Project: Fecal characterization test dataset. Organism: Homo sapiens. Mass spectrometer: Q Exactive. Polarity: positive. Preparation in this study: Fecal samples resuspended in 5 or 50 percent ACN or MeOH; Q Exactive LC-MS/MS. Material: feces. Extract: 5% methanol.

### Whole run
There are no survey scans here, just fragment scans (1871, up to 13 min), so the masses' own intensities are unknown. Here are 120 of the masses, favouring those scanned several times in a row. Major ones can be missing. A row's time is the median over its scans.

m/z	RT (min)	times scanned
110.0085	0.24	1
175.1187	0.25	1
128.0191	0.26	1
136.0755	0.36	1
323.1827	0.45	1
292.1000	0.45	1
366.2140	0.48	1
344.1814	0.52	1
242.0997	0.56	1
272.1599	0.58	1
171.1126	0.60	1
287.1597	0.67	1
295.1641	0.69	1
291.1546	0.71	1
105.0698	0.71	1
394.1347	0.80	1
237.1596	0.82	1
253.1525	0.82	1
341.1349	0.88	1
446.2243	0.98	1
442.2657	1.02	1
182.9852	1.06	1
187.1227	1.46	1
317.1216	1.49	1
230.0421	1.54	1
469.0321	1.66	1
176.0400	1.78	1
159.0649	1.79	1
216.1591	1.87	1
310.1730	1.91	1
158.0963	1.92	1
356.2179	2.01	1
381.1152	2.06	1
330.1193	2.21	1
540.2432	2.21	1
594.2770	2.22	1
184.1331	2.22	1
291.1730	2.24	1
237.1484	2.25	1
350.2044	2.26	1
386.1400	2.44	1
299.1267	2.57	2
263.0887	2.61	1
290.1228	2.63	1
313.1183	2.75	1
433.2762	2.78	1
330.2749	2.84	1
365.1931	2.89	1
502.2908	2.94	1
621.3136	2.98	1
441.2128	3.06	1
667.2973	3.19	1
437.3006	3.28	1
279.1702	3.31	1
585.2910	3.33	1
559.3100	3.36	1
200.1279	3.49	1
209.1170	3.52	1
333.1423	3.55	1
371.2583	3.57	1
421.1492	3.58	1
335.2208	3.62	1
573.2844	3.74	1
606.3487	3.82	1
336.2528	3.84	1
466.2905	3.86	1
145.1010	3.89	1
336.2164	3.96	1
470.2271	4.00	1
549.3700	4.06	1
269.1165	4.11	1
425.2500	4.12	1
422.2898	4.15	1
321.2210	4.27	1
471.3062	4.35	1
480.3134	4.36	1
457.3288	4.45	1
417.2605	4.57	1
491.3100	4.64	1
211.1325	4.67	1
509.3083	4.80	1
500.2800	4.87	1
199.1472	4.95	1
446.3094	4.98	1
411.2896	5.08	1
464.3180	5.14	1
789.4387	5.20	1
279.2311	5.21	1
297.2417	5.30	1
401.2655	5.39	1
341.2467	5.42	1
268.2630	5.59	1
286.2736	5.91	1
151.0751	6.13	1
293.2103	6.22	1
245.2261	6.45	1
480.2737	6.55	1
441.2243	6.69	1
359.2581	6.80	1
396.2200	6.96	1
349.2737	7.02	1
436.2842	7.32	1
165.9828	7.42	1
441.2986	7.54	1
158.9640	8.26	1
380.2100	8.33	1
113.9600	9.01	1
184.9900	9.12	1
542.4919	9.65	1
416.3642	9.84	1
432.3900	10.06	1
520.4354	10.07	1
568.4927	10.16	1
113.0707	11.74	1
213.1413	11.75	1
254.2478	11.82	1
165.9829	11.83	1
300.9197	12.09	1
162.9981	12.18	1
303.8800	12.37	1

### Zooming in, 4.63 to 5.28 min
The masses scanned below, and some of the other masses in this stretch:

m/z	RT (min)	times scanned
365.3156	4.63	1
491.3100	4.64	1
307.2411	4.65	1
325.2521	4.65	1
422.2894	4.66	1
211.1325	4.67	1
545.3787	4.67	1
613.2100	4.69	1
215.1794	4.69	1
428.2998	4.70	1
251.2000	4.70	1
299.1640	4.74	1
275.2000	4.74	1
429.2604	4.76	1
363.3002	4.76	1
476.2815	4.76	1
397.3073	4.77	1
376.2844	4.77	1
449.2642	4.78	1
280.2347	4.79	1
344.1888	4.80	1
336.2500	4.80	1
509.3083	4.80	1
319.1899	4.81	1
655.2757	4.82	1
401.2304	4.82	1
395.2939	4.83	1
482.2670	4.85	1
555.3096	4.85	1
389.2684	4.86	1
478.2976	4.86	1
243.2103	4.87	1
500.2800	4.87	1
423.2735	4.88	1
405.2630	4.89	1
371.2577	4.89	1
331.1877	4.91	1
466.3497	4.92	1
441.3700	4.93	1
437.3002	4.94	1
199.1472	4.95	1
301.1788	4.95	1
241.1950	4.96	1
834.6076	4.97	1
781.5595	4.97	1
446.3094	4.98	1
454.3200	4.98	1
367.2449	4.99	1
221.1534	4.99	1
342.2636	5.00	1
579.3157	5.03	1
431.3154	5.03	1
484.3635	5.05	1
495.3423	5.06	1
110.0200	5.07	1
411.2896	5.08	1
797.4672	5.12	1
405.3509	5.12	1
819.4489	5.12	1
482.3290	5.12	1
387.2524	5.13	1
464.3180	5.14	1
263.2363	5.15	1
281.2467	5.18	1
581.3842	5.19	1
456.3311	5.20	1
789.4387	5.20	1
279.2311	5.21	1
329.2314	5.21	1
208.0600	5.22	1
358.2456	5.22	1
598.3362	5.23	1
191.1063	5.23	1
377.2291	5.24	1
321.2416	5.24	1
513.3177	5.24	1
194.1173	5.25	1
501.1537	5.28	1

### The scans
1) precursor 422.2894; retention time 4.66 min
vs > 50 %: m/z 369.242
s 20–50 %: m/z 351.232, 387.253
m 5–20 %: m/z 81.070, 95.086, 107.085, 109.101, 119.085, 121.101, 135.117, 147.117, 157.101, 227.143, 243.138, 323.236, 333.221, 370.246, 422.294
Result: Tentatively 3a-7,12-diketo-cholanic-acid, CC(CCC(=O)O)C1CCC2C3C(=O)CC4CC(O)CCC4(C)C3CC(=O)C12C or a related isomer (C24H36O5, [M+NH4]+). Class: Steroids and steroid derivatives.
Possible structures for C24H36O5 [M+NH4]+ (probability):
3a-7,12-diketo-cholanic-acid, CC(CCC(=O)O)C1CCC2C3C(=O)CC4CC(O)CCC4(C)C3CC(=O)C12C (0.45)
other (0.55)

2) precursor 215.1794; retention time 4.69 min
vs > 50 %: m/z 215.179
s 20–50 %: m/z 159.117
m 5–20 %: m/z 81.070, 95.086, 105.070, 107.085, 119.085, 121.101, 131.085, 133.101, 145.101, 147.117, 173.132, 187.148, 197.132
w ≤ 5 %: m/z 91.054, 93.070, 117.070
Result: Composition C16H23+; not identified further.

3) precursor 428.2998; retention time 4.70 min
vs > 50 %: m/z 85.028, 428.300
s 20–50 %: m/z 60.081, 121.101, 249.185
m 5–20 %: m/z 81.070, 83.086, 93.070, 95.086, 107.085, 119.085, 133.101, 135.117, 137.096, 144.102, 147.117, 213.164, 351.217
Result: acylcarnitine; CAR 16:2;O2; C23H41NO6; [M+H]+.

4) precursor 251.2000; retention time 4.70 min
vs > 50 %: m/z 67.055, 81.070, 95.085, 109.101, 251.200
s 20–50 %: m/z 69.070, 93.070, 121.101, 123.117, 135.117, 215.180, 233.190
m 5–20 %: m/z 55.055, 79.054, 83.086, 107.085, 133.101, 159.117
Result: Composition C16H27O2+; not identified further. Class: Fatty Acyls.

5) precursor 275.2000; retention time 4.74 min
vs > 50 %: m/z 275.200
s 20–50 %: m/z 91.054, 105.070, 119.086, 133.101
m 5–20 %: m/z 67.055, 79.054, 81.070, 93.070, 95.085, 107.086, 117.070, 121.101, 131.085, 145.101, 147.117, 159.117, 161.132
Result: Composition C18H27O2+; not identified further. Class: Fatty Acyls.

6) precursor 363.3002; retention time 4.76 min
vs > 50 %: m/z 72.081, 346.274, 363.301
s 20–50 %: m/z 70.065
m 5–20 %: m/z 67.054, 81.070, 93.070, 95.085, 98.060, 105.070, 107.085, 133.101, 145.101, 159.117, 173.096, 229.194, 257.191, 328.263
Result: Ion formula probably C22H39N2O2+.

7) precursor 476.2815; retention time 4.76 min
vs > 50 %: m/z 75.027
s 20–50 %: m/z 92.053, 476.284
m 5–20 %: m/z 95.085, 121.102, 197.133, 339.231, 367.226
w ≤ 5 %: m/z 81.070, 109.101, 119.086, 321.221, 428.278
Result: C27H42NO4S+; most likely C27H41NO4S as [M+H]+. No structure assigned. Class: Steroids and steroid derivatives.
Possible structures for C27H41NO4S [M+H]+ (probability):
CSCCNC(=O)CCC(C)C1CCC2C3CC(=O)C4CC(=O)CCC4(C)C3CC(=O)C12C (in silico) (0.17)
CSCCNC(=O)CCC(C)C1CCC2C3C(=O)CC4CC(=O)CCC4(C)C3CC(=O)C12C (in silico) (0.06)
other (0.77)

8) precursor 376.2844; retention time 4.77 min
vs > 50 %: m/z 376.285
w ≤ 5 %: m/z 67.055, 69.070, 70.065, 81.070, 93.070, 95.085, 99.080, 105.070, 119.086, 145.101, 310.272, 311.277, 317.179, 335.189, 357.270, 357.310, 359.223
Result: Composition C23H38NO3+; not identified further.

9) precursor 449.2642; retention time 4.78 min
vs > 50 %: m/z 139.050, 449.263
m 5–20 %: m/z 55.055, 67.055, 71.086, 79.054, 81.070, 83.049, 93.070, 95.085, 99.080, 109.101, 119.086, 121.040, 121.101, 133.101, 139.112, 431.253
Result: Ion C24H37N2O6+; neutral C24H36N2O6, RDBE 8; structure open.

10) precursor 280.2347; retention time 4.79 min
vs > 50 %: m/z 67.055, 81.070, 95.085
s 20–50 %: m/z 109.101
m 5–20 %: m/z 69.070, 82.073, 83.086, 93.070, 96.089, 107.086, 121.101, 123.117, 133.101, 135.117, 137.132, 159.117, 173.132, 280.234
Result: Composition C18H31O2+; not identified further. Class: Fatty Acyls. The selected precursor is its M+1 isotope peak.

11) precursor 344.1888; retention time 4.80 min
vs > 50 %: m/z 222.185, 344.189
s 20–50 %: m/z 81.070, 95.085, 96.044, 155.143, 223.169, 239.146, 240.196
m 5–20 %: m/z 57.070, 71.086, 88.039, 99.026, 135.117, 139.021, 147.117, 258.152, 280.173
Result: C17H30NO4S+; most likely C17H29NO4S as [M+H]+. No structure assigned. Class: Carboxylic acids and derivatives.

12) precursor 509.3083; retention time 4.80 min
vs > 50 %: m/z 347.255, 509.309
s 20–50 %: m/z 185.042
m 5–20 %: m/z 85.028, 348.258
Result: C26H46NaO8+; most likely C26H46O8 as [M+Na]+. No structure assigned.

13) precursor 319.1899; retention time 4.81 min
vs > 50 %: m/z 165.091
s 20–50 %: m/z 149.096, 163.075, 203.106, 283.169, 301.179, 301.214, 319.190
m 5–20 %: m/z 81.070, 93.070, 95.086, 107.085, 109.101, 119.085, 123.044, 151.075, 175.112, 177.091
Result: Composition C19H27O4+; not identified further.

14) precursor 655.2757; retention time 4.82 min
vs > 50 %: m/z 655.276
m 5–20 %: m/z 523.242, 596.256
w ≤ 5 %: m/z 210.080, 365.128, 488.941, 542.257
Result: Ion formula probably C36H39N4O8+. This scan alone may not settle the call.

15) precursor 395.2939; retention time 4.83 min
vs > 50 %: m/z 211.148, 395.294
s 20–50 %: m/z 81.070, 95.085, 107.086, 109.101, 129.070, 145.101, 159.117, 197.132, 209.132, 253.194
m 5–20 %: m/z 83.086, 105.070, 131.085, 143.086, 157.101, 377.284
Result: Composition C27H39O2+; not identified further. Class: Steroids and steroid derivatives.

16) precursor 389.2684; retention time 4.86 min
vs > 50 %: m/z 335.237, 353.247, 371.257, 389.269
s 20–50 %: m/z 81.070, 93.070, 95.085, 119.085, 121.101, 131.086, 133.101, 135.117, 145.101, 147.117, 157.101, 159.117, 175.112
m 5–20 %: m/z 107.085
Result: Composition C24H37O4+; not identified further. Class: Steroids and steroid derivatives.

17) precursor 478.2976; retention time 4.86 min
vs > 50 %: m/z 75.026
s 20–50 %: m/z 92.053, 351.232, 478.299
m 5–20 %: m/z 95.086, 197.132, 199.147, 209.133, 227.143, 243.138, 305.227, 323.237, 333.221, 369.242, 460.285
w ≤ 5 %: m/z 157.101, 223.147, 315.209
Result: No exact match. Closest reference: a known compound, CSCCNC1CCC2(C)C(C1)CC(O)C1C2CC(O)C2(C)C(C(C)CCC(=O)O)CCC12 ([M+H]+ 482.3299), shifted by -4.0313 (-H4). That gives C27H43NO4S ([M+H]+). The formula is firmer than the structure.

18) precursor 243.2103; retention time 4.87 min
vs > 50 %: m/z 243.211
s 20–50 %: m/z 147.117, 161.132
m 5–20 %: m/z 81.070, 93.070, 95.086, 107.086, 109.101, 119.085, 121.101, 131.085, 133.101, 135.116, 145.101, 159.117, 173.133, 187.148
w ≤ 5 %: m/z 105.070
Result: Composition C18H27+; not identified further.

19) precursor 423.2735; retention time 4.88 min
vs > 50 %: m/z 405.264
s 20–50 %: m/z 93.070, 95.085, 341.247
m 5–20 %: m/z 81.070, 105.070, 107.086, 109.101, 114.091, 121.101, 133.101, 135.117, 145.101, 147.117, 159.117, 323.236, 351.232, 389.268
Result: Composition C24H39O6+; not identified further.

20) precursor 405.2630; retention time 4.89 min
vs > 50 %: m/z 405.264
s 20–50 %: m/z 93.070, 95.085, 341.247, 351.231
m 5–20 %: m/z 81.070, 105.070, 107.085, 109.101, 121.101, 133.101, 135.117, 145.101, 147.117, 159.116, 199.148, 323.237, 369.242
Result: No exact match. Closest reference: cholic acid, CC(CCC(=O)O)C1CCC2C3C(O)CC4CC(O)CCC4(C)C3CC(O)C12C ([M+H-H2O]+ 391.2843), shifted by +13.9793 (+O -H2). Ion formula C24H37O5+. The scaffold is a hypothesis.

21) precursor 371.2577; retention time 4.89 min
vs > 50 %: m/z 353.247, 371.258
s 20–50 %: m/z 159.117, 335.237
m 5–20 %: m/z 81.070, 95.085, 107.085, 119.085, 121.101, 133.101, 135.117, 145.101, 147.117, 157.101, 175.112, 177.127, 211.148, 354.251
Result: Composition C24H35O3+; not identified further. Class: Steroids and steroid derivatives.

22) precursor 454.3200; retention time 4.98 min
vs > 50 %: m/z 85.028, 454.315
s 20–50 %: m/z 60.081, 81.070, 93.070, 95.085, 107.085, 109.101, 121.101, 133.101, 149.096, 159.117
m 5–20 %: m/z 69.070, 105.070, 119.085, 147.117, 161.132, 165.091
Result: Low-mass fragments fit 149.096 C10H13O+, 121.101 C9H13+, 107.085 C8H11+, 95.085 C7H11+, 85.028 C4H5O2+. Often a marker: 85.028 (the acylcarnitine marker); isomers are possible.

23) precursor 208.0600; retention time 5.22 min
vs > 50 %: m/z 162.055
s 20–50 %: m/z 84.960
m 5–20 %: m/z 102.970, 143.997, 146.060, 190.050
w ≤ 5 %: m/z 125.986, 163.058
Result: C10H10NO4+; most likely C10H9NO4 as [M+H]+. No structure assigned.

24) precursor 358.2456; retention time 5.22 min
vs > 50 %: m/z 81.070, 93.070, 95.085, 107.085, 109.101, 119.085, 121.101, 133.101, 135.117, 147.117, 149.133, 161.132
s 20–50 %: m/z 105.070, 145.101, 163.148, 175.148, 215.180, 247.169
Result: Low-mass fragments fit 147.117 C11H15+, 135.117 C10H15+, 109.101 C8H13+, 107.085 C8H11+, 95.085 C7H11+.

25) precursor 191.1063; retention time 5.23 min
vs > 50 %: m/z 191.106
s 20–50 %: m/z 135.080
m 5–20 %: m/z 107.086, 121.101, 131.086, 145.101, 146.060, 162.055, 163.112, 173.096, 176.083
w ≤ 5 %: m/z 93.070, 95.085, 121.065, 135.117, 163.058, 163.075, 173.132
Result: Composition C12H15O2+; not identified further. This scan alone may not settle the call.

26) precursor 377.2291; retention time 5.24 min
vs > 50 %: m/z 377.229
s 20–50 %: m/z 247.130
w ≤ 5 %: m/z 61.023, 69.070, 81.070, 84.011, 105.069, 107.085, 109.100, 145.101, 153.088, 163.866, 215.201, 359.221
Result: C20H34NaO5+; most likely C20H34O5 as [M+Na]+. No structure assigned.

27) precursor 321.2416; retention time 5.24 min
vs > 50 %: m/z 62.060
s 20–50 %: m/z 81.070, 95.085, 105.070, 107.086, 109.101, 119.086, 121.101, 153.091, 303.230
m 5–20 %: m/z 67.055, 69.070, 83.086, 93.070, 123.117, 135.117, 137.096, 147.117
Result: Composition C20H33O3+; not identified further.

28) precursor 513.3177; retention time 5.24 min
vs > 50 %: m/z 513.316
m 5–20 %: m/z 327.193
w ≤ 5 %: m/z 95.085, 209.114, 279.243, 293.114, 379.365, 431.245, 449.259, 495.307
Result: C29H46NaO6+; most likely C29H46O6 as [M+Na]+. No structure assigned.

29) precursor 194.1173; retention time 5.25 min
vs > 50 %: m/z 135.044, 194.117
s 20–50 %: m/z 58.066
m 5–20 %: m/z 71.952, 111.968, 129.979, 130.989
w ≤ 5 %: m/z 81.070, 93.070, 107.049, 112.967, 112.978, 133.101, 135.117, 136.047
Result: C11H16NO2+; most likely C11H16NO2 as [M]+. No structure assigned.
Possible structures for C11H16NO2 [M]+ (probability):
(4-carboxyphenyl)methyl-trimethylazanium, C[N+](C)(C)Cc1ccc(C(=O)O)cc1 (0.48)
(3-carboxyphenyl)methyl-trimethylazanium, C[N+](C)(C)Cc1cccc(C(=O)O)c1 (0.03)
other (0.49)

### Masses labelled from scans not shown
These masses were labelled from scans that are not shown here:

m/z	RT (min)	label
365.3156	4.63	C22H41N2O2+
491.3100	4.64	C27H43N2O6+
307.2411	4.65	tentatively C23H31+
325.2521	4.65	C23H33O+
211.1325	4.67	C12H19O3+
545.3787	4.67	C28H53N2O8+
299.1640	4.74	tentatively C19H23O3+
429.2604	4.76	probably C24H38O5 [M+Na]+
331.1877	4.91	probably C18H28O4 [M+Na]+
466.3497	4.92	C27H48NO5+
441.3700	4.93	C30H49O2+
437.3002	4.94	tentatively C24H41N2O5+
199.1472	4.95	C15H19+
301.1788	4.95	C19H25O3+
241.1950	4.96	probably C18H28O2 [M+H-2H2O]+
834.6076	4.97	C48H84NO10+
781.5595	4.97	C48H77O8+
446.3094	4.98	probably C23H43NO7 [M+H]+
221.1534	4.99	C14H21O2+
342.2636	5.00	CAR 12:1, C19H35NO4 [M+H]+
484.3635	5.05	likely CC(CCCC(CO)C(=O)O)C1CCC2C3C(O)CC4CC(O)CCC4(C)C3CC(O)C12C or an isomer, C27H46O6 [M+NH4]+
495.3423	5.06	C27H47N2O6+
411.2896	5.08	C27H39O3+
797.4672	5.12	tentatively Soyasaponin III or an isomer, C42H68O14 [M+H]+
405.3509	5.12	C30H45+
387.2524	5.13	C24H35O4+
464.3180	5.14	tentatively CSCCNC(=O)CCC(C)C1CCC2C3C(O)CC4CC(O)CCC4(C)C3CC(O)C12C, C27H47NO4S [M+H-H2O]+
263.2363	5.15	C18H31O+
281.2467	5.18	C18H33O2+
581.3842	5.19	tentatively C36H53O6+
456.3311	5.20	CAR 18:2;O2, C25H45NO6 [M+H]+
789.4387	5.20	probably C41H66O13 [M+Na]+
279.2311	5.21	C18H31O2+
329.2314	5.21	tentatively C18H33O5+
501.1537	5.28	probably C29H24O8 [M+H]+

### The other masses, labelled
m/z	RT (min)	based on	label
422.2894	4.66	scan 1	tentatively 3a-7,12-diketo-cholanic-acid or an isomer, C24H36O5 [M+NH4]+
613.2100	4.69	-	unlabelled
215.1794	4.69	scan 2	C16H23+
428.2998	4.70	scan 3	CAR 16:2;O2, C23H41NO6 [M+H]+
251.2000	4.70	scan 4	C16H27O2+
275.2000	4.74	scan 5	C18H27O2+
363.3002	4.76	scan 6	tentatively C22H39N2O2+
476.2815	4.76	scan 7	probably C27H41NO4S [M+H]+
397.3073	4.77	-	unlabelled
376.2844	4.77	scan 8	C23H38NO3+
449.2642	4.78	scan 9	C24H37N2O6+
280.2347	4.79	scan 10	perhaps an isotope peak of C18H31O2+
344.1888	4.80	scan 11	probably C17H29NO4S [M+H]+
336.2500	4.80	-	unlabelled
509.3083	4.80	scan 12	probably C26H46O8 [M+Na]+
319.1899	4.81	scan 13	C19H27O4+
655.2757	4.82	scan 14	tentatively C36H39N4O8+
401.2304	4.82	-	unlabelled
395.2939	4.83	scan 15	C27H39O2+
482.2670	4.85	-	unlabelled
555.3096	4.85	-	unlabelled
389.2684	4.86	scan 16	C24H37O4+
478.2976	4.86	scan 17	probably C27H43NO4S [M+H]+
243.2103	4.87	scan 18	C18H27+
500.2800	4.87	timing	probably [M+Na]+ of the molecule that gives 478.2976 (C27H43NO4S)
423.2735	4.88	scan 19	C24H39O6+
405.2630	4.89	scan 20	C24H37O5+
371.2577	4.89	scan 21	C24H35O3+
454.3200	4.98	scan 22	unlabelled
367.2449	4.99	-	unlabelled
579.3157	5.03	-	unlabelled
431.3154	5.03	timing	probably [M+H-2H2O]+ of the molecule that gives 484.3635 (C27H46O6)
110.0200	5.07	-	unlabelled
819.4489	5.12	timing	probably [M+Na]+ of the molecule that gives 797.4672 (tentatively Soyasaponin III or an isomer)
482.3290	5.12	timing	probably [M+H]+ of the molecule that gives 464.3180 (C27H47NO4S)
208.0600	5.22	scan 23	probably C10H9NO4 [M+H]+
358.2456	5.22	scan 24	unlabelled
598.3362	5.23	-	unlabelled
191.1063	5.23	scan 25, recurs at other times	probably C12H15O2+ (perhaps background, or a peak's tail)
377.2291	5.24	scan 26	probably C20H34O5 [M+Na]+
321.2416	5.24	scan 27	C20H33O3+
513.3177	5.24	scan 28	probably C29H46O6 [M+Na]+
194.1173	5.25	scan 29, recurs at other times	probably C11H16NO2 [M]+ (perhaps background, or a peak's tail)

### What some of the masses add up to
- At 4.86 min, 2 masses probably come from one molecule, C27H43NO4S: 478.2976 [M+H]+ and 500.2800 [M+Na]+.
- At 5.05 min, 2 masses probably come from one molecule, likely CC(CCCC(CO)C(=O)O)C1CCC2C3C(O)CC4CC(O)CCC4(C)C3CC(O)C12C or an isomer (C27H46O6): 484.3635 [M+NH4]+ and 431.3154 [M+H-2H2O]+.
- At 5.12 min, 2 masses probably come from one molecule, tentatively Soyasaponin III or an isomer (C42H68O14): 797.4672 [M+H]+ and 819.4489 [M+Na]+.
- At 5.14 min, 2 masses probably come from one molecule, tentatively CSCCNC(=O)CCC(C)C1CCC2C3C(O)CC4CC(O)CCC4(C)C3CC(O)C12C (C27H47NO4S): 464.3180 [M+H-H2O]+ and 482.3290 [M+H]+.